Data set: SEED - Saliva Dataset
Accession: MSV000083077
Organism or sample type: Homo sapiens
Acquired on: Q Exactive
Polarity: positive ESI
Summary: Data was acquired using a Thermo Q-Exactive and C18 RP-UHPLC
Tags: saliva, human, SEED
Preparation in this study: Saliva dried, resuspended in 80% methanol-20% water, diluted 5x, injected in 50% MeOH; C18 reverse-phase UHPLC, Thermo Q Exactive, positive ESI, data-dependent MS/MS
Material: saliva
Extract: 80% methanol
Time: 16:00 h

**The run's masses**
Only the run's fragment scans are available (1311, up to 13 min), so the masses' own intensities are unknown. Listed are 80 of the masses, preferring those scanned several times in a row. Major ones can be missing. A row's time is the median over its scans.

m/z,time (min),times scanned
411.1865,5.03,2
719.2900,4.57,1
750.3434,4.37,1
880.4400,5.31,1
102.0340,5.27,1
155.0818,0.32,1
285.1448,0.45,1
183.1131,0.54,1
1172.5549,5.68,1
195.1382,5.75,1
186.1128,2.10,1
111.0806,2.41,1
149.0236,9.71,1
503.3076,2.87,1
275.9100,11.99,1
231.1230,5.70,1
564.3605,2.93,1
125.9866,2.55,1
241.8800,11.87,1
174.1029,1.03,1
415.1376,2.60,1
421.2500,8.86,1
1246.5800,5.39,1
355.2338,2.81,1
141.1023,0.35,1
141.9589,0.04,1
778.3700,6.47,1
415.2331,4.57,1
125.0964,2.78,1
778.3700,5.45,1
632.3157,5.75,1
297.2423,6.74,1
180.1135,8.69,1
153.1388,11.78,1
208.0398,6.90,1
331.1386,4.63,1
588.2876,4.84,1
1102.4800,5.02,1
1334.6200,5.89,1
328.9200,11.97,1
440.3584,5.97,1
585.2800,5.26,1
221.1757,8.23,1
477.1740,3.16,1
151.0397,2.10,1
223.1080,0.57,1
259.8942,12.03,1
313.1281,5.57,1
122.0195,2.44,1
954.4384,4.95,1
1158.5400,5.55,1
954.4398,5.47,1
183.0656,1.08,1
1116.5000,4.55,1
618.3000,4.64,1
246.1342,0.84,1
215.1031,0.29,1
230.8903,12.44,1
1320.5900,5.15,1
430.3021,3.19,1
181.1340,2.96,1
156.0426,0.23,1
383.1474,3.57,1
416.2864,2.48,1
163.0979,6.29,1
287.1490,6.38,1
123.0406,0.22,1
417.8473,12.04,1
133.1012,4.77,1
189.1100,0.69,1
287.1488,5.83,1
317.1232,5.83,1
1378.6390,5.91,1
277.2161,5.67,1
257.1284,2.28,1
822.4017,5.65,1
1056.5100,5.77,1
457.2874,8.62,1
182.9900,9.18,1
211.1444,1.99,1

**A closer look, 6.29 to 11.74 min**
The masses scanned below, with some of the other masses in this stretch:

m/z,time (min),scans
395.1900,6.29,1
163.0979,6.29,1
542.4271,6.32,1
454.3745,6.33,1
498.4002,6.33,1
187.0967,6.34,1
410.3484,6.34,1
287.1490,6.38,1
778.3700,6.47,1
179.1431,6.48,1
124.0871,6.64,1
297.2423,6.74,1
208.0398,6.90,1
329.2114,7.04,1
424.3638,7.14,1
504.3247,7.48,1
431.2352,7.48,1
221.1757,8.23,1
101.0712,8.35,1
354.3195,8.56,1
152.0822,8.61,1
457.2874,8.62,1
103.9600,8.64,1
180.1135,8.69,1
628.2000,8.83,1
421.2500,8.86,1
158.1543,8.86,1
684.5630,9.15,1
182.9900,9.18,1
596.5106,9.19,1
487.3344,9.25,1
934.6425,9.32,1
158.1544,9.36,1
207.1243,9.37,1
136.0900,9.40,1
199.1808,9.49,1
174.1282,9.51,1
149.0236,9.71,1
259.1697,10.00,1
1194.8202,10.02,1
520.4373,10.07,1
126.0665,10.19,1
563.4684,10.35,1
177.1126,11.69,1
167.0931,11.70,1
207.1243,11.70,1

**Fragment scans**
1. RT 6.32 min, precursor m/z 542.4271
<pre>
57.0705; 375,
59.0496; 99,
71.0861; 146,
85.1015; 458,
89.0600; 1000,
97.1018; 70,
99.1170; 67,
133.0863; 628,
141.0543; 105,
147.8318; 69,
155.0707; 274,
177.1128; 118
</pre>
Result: Tentatively CCCCCCCCCCCOCCOCCOCCOCCOCCOCCOCCOCCO or a related isomer (C27H56O9, [M+NH4]+). Confidence 0.59.
Fragment ions: 57.0705 C4H9+; 59.0496 C3H7O+; 71.0861 C5H11+; 85.1015 C6H13+; 89.0600 C4H9O2+; 97.1018 C7H13+; 99.1170 C7H15+; 133.0863 C6H13O3+; 141.0543 C7H9O3+; 155.0707 C8H11O3+; 177.1128 C8H17O4+

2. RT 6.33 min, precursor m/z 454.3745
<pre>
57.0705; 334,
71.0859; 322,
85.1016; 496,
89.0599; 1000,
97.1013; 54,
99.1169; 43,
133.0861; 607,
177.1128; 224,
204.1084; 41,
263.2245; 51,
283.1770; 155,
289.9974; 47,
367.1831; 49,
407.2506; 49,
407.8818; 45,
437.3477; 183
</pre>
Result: Tentatively CCCCCCCCCCCOCCOCCOCCOCCOCCOCCO or a related isomer (C23H48O7, [M+NH4]+). Confidence 0.66. Likely class: Organooxygen compounds.
Fragment ions: 57.0705 C4H9+; 71.0859 C5H11+; 85.1016 C6H13+; 89.0599 C4H9O2+; 97.1013 C7H13+; 99.1169 C7H15+; 133.0861 C6H13O3+; 177.1128 C8H17O4+; 283.1770 C12H27O7+ loss of C11H25N; 437.3477 C23H49O7+ loss of NH3

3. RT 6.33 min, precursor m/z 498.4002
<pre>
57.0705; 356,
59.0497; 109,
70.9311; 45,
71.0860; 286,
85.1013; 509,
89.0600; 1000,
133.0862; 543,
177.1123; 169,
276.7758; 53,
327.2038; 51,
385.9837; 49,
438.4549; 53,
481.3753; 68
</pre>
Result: Tentatively CCCCCCCCCCCOCCOCCOCCOCCOCCOCCOCCO or a related isomer (C25H52O8, [M+NH4]+). Confidence 0.52.
Fragment ions: 57.0705 C4H9+; 59.0497 C3H7O+; 71.0860 C5H11+; 85.1013 C6H13+; 89.0600 C4H9O2+; 133.0862 C6H13O3+; 177.1123 C8H17O4+; 327.2038 C14H31O8+ loss of C11H25N; 481.3753 C25H53O8+ loss of NH3

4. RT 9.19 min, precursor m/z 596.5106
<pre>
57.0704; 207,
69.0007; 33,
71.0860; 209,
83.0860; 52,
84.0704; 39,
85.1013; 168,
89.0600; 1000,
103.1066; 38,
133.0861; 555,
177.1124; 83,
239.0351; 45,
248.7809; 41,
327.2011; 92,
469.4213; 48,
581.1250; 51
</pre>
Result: C32H70NO8+; most likely C32H66O8 as [M+NH4]+. No structure assigned. Confidence 0.95.
Chance of each structure for C32H66O8 [M+NH4]+: CCCCCCCCCCCCCCCCCCOCCOCCOCCOCCOCCOCCOCCO: 0.51; not listed: 0.49
Fragment ions: 57.0704 C4H9+; 71.0860 C5H11+; 83.0860 C6H11+; 85.1013 C6H13+; 327.2011 C14H31O8+

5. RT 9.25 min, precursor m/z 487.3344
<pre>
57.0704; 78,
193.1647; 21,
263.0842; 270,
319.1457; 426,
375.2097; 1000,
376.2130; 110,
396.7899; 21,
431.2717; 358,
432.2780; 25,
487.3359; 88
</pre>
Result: C30H48O3P+; most likely C30H47O3P as [M+H]+. No structure assigned. Confidence 0.98.
Chance of each structure for C30H47O3P [M+H]+: CCP(=O)(Oc1ccc(C(C)(C)C)cc1C(C)(C)C)Oc1ccc(C(C)(C)C)cc1C(C)(C)C (in silico): 0.08; bis(2,4-ditert-butyl-6-methylphenyl) hydrogen phosphite, Cc1cc(C(C)(C)C)cc(C(C)(C)C)c1OP(O)Oc1c(C)cc(C(C)(C)C)cc1C(C)(C)C: 0.06; bis(2,4-ditert-butylphenyl) ethyl phosphite, CCOP(Oc1ccc(C(C)(C)C)cc1C(C)(C)C)Oc1ccc(C(C)(C)C)cc1C(C)(C)C: 0.04; bis(2,6-ditert-butyl-4-methylphenyl) hydrogen phosphite, Cc1cc(C(C)(C)C)c(OP(O)Oc2c(C(C)(C)C)cc(C)cc2C(C)(C)C)c(C(C)(C)C)c1: 0.04; not listed: 0.78
Fragment ions: 57.0704 C4H9+; 263.0842 C14H16O3P+; 319.1457 C18H24O3P+ loss of C12H24; 375.2097 C22H32O3P+ loss of C8H16; 431.2717 C26H40O3P+ loss of C4H8; 487.3359 precursor

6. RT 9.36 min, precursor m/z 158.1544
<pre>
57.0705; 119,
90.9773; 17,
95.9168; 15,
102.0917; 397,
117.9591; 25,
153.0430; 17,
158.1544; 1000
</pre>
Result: C9H20NO+; most likely C9H19NO as [M+H]+. No structure assigned. Confidence 0.97.
Fragment ions: 57.0705 C4H9+ loss of C5H11NO; 102.0917 C5H12NO+ loss of C4H8; 158.1544 precursor

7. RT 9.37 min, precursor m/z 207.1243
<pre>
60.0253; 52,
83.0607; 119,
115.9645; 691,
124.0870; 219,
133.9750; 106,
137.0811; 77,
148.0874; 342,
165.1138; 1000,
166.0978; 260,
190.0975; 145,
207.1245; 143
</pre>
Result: Ion formula C10H15N4O+; adduct and structure open. Confidence 0.95.
Fragment ions: 83.0607 C4H7N2+ loss of C6H8N2O; 124.0870 C6H10N3+ loss of C4H5NO; 148.0874 C8H10N3+ loss of C2H5NO; 165.1138 C8H13N4+ loss of C2H2O; 166.0978 C8H12N3O+ loss of C2H3N; 190.0975 C10H12N3O+ loss of NH3; 207.1245 precursor

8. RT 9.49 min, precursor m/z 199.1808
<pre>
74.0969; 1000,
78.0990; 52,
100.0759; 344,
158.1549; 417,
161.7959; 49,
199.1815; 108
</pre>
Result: Ion formula C11H23N2O+; adduct and structure open. Confidence 0.99.
Fragment ions: 74.0969 C4H12N+ loss of C7H11NO; 100.0759 C5H10NO+ loss of C6H13N; 158.1549 C9H20NO+ loss of C2H3N; 199.1815 precursor

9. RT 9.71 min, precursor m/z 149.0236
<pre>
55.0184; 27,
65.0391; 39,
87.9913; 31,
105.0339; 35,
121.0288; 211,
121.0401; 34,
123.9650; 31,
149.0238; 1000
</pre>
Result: Ion formula C8H5O3+; adduct and structure open. Confidence 1.00.
Fragment ions: 65.0391 C5H5+ loss of C3O3; 105.0339 C7H5O+ loss of CO2; 121.0288 C7H5O2+ loss of CO; 149.0238 precursor

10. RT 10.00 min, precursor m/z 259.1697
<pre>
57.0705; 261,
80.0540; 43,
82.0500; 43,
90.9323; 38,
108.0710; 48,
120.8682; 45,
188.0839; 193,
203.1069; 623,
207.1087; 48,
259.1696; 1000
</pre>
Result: Ion formula C17H23O2+; adduct and structure open. Confidence 0.99.
Fragment ions: 57.0705 C4H9+; 188.0839 C12H12O2+•; 203.1069 C13H15O2+ loss of C4H8; 259.1696 precursor

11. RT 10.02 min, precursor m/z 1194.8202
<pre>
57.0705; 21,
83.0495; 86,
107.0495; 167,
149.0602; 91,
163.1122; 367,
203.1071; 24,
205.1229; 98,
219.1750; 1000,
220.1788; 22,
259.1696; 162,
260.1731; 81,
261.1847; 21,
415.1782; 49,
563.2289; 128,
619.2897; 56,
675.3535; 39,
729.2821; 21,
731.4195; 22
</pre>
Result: Best structure, with high confidence: Antioxidant 1010, CC(C)(C)c1cc(CCC(=O)OCC(COC(=O)CCc2cc(C(C)(C)C)c(O)c(C(C)(C)C)c2)(COC(=O)CCc2cc(C(C)(C)C)c(O)c(C(C)(C)C)c2)COC(=O)CCc2cc(C(C)(C)C)c(O)c(C(C)(C)C)c2)cc(C(C)(C)C)c1O (C73H108O12, [M+NH4]+). Confidence 0.91.
Chance of each structure for C73H108O12 [M+NH4]+: Antioxidant 1010, CC(C)(C)c1cc(CCC(=O)OCC(COC(=O)CCc2cc(C(C)(C)C)c(O)c(C(C)(C)C)c2)(COC(=O)CCc2cc(C(C)(C)C)c(O)c(C(C)(C)C)c2)COC(=O)CCc2cc(C(C)(C)C)c(O)c(C(C)(C)C)c2)cc(C(C)(C)C)c1O: 0.91; not listed: 0.09
Fragment ions: 83.0495 C5H7O+; 107.0495 C7H7O+ hydroxybenzyl; 149.0602 C9H9O2+; 163.1122 C11H15O+; 205.1229 C13H17O2+; 219.1750 C15H23O+ from *Cc1cc(C(C)(C)C)c(O)c(C(C)(C)C)c1; 259.1696 C17H23O2+

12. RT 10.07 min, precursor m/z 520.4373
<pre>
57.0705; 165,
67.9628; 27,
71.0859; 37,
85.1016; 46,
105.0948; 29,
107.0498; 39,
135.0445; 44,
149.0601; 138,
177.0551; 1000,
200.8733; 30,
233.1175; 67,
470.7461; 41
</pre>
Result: C32H58NO4+; most likely C32H54O4 as [M+NH4]+. No structure assigned. Confidence 0.98.
Fragment ions: 57.0705 C4H9+; 85.1016 C6H13+; 135.0445 C8H7O2+; 149.0601 C9H9O2+; 177.0551 C10H9O3+; 233.1175 C14H17O3+

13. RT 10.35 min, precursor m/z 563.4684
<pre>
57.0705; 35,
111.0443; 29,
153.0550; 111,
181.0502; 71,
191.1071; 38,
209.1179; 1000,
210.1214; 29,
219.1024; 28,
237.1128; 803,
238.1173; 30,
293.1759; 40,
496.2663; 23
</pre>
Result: Ion formula C35H63O5+; adduct and structure open. Confidence 0.98.
Fragment ions: 153.0550 C8H9O3+; 181.0502 C9H9O4+; 209.1179 C12H17O3+; 237.1128 C13H17O4+; 293.1759 C17H25O4+

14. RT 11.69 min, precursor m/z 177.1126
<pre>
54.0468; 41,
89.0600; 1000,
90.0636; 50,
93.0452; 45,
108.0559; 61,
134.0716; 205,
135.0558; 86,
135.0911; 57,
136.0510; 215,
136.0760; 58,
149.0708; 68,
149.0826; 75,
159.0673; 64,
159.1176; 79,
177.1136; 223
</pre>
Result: Ion formula C8H17O4+; adduct and structure open. Confidence 0.97.
Fragment ions: 89.0600 C4H9O2+ loss of C4H8O2; 177.1136 precursor

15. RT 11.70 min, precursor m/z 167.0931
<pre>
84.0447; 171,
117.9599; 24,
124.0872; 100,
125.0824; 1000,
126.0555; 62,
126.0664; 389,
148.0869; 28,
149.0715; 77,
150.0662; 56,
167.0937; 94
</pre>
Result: Ion formula C7H11N4O+; adduct and structure open. Confidence 0.98.
Fragment ions: 84.0447 C4H6NO+ loss of C3H5N3; 124.0872 C6H10N3+ loss of HNCO; 125.0824 C5H9N4+ loss of C2H2O; 126.0664 C5H8N3O+ loss of C2H3N; 150.0662 C7H8N3O+ loss of NH3; 167.0937 precursor

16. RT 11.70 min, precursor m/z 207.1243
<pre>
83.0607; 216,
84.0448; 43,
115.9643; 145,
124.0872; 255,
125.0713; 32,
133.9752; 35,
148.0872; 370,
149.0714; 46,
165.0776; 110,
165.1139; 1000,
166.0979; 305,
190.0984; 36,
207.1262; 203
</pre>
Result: Ion formula C10H15N4O+; adduct and structure open. Confidence 1.00.
Fragment ions: 83.0607 C4H7N2+ loss of C6H8N2O; 84.0448 C4H6NO+ loss of C6H9N3; 124.0872 C6H10N3+ loss of C4H5NO; 148.0872 C8H10N3+ loss of C2H5NO; 149.0714 C8H9N2O+ loss of C2H6N2; 165.0776 C7H9N4O+ loss of C3H6; 165.1139 C8H13N4+ loss of C2H2O; 166.0979 C8H12N3O+ loss of C2H3N; 207.1262 precursor

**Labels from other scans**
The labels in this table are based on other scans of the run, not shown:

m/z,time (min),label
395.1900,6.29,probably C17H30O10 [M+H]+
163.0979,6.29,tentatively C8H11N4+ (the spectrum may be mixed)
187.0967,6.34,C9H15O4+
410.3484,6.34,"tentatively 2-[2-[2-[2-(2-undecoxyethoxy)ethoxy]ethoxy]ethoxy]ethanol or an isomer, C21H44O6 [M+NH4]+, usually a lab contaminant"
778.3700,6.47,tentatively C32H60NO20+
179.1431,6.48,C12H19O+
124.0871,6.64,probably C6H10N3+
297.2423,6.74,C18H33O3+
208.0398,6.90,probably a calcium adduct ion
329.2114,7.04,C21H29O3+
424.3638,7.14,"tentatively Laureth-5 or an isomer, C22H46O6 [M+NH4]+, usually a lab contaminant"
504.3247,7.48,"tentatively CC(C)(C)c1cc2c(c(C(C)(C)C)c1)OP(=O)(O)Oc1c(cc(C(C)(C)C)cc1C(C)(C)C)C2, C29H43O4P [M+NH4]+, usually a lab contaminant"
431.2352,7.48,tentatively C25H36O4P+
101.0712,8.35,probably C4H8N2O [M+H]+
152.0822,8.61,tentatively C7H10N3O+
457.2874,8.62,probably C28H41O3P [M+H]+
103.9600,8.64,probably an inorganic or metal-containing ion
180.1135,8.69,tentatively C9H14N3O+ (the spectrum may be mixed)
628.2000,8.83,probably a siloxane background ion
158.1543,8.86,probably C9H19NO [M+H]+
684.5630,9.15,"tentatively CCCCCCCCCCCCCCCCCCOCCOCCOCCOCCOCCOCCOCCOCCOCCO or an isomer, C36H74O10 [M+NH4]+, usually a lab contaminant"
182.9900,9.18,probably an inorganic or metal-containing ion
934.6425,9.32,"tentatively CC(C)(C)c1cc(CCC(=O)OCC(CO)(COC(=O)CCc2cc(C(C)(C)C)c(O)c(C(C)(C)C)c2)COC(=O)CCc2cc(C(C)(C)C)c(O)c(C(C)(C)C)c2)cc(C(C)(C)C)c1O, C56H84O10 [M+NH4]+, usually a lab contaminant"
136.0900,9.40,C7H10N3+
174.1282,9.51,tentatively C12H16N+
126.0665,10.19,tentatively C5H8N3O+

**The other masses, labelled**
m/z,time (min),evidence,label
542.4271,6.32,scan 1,"tentatively CCCCCCCCCCCOCCOCCOCCOCCOCCOCCOCCOCCO or an isomer, C27H56O9 [M+NH4]+, usually a lab contaminant"
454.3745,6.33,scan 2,"tentatively CCCCCCCCCCCOCCOCCOCCOCCOCCOCCO or an isomer, C23H48O7 [M+NH4]+, usually a lab contaminant"
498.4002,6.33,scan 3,"tentatively CCCCCCCCCCCOCCOCCOCCOCCOCCOCCOCCO or an isomer, C25H52O8 [M+NH4]+, usually a lab contaminant"
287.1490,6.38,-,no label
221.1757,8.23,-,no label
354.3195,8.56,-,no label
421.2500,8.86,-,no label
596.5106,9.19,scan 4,"probably C32H66O8 [M+NH4]+, in a PEG-type series, so probably a contaminant"
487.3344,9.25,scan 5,probably C30H47O3P [M+H]+
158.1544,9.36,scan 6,probably C9H19NO [M+H]+
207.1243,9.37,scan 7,C10H15N4O+
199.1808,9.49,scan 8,C11H23N2O+
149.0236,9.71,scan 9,C8H5O3+
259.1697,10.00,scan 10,C17H23O2+
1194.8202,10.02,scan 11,"Antioxidant 1010, C73H108O12 [M+NH4]+, usually a lab contaminant"
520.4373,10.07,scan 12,probably C32H54O4 [M+NH4]+
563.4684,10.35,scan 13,C35H63O5+
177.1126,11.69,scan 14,C8H17O4+
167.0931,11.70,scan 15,C7H11N4O+
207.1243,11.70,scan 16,C10H15N4O+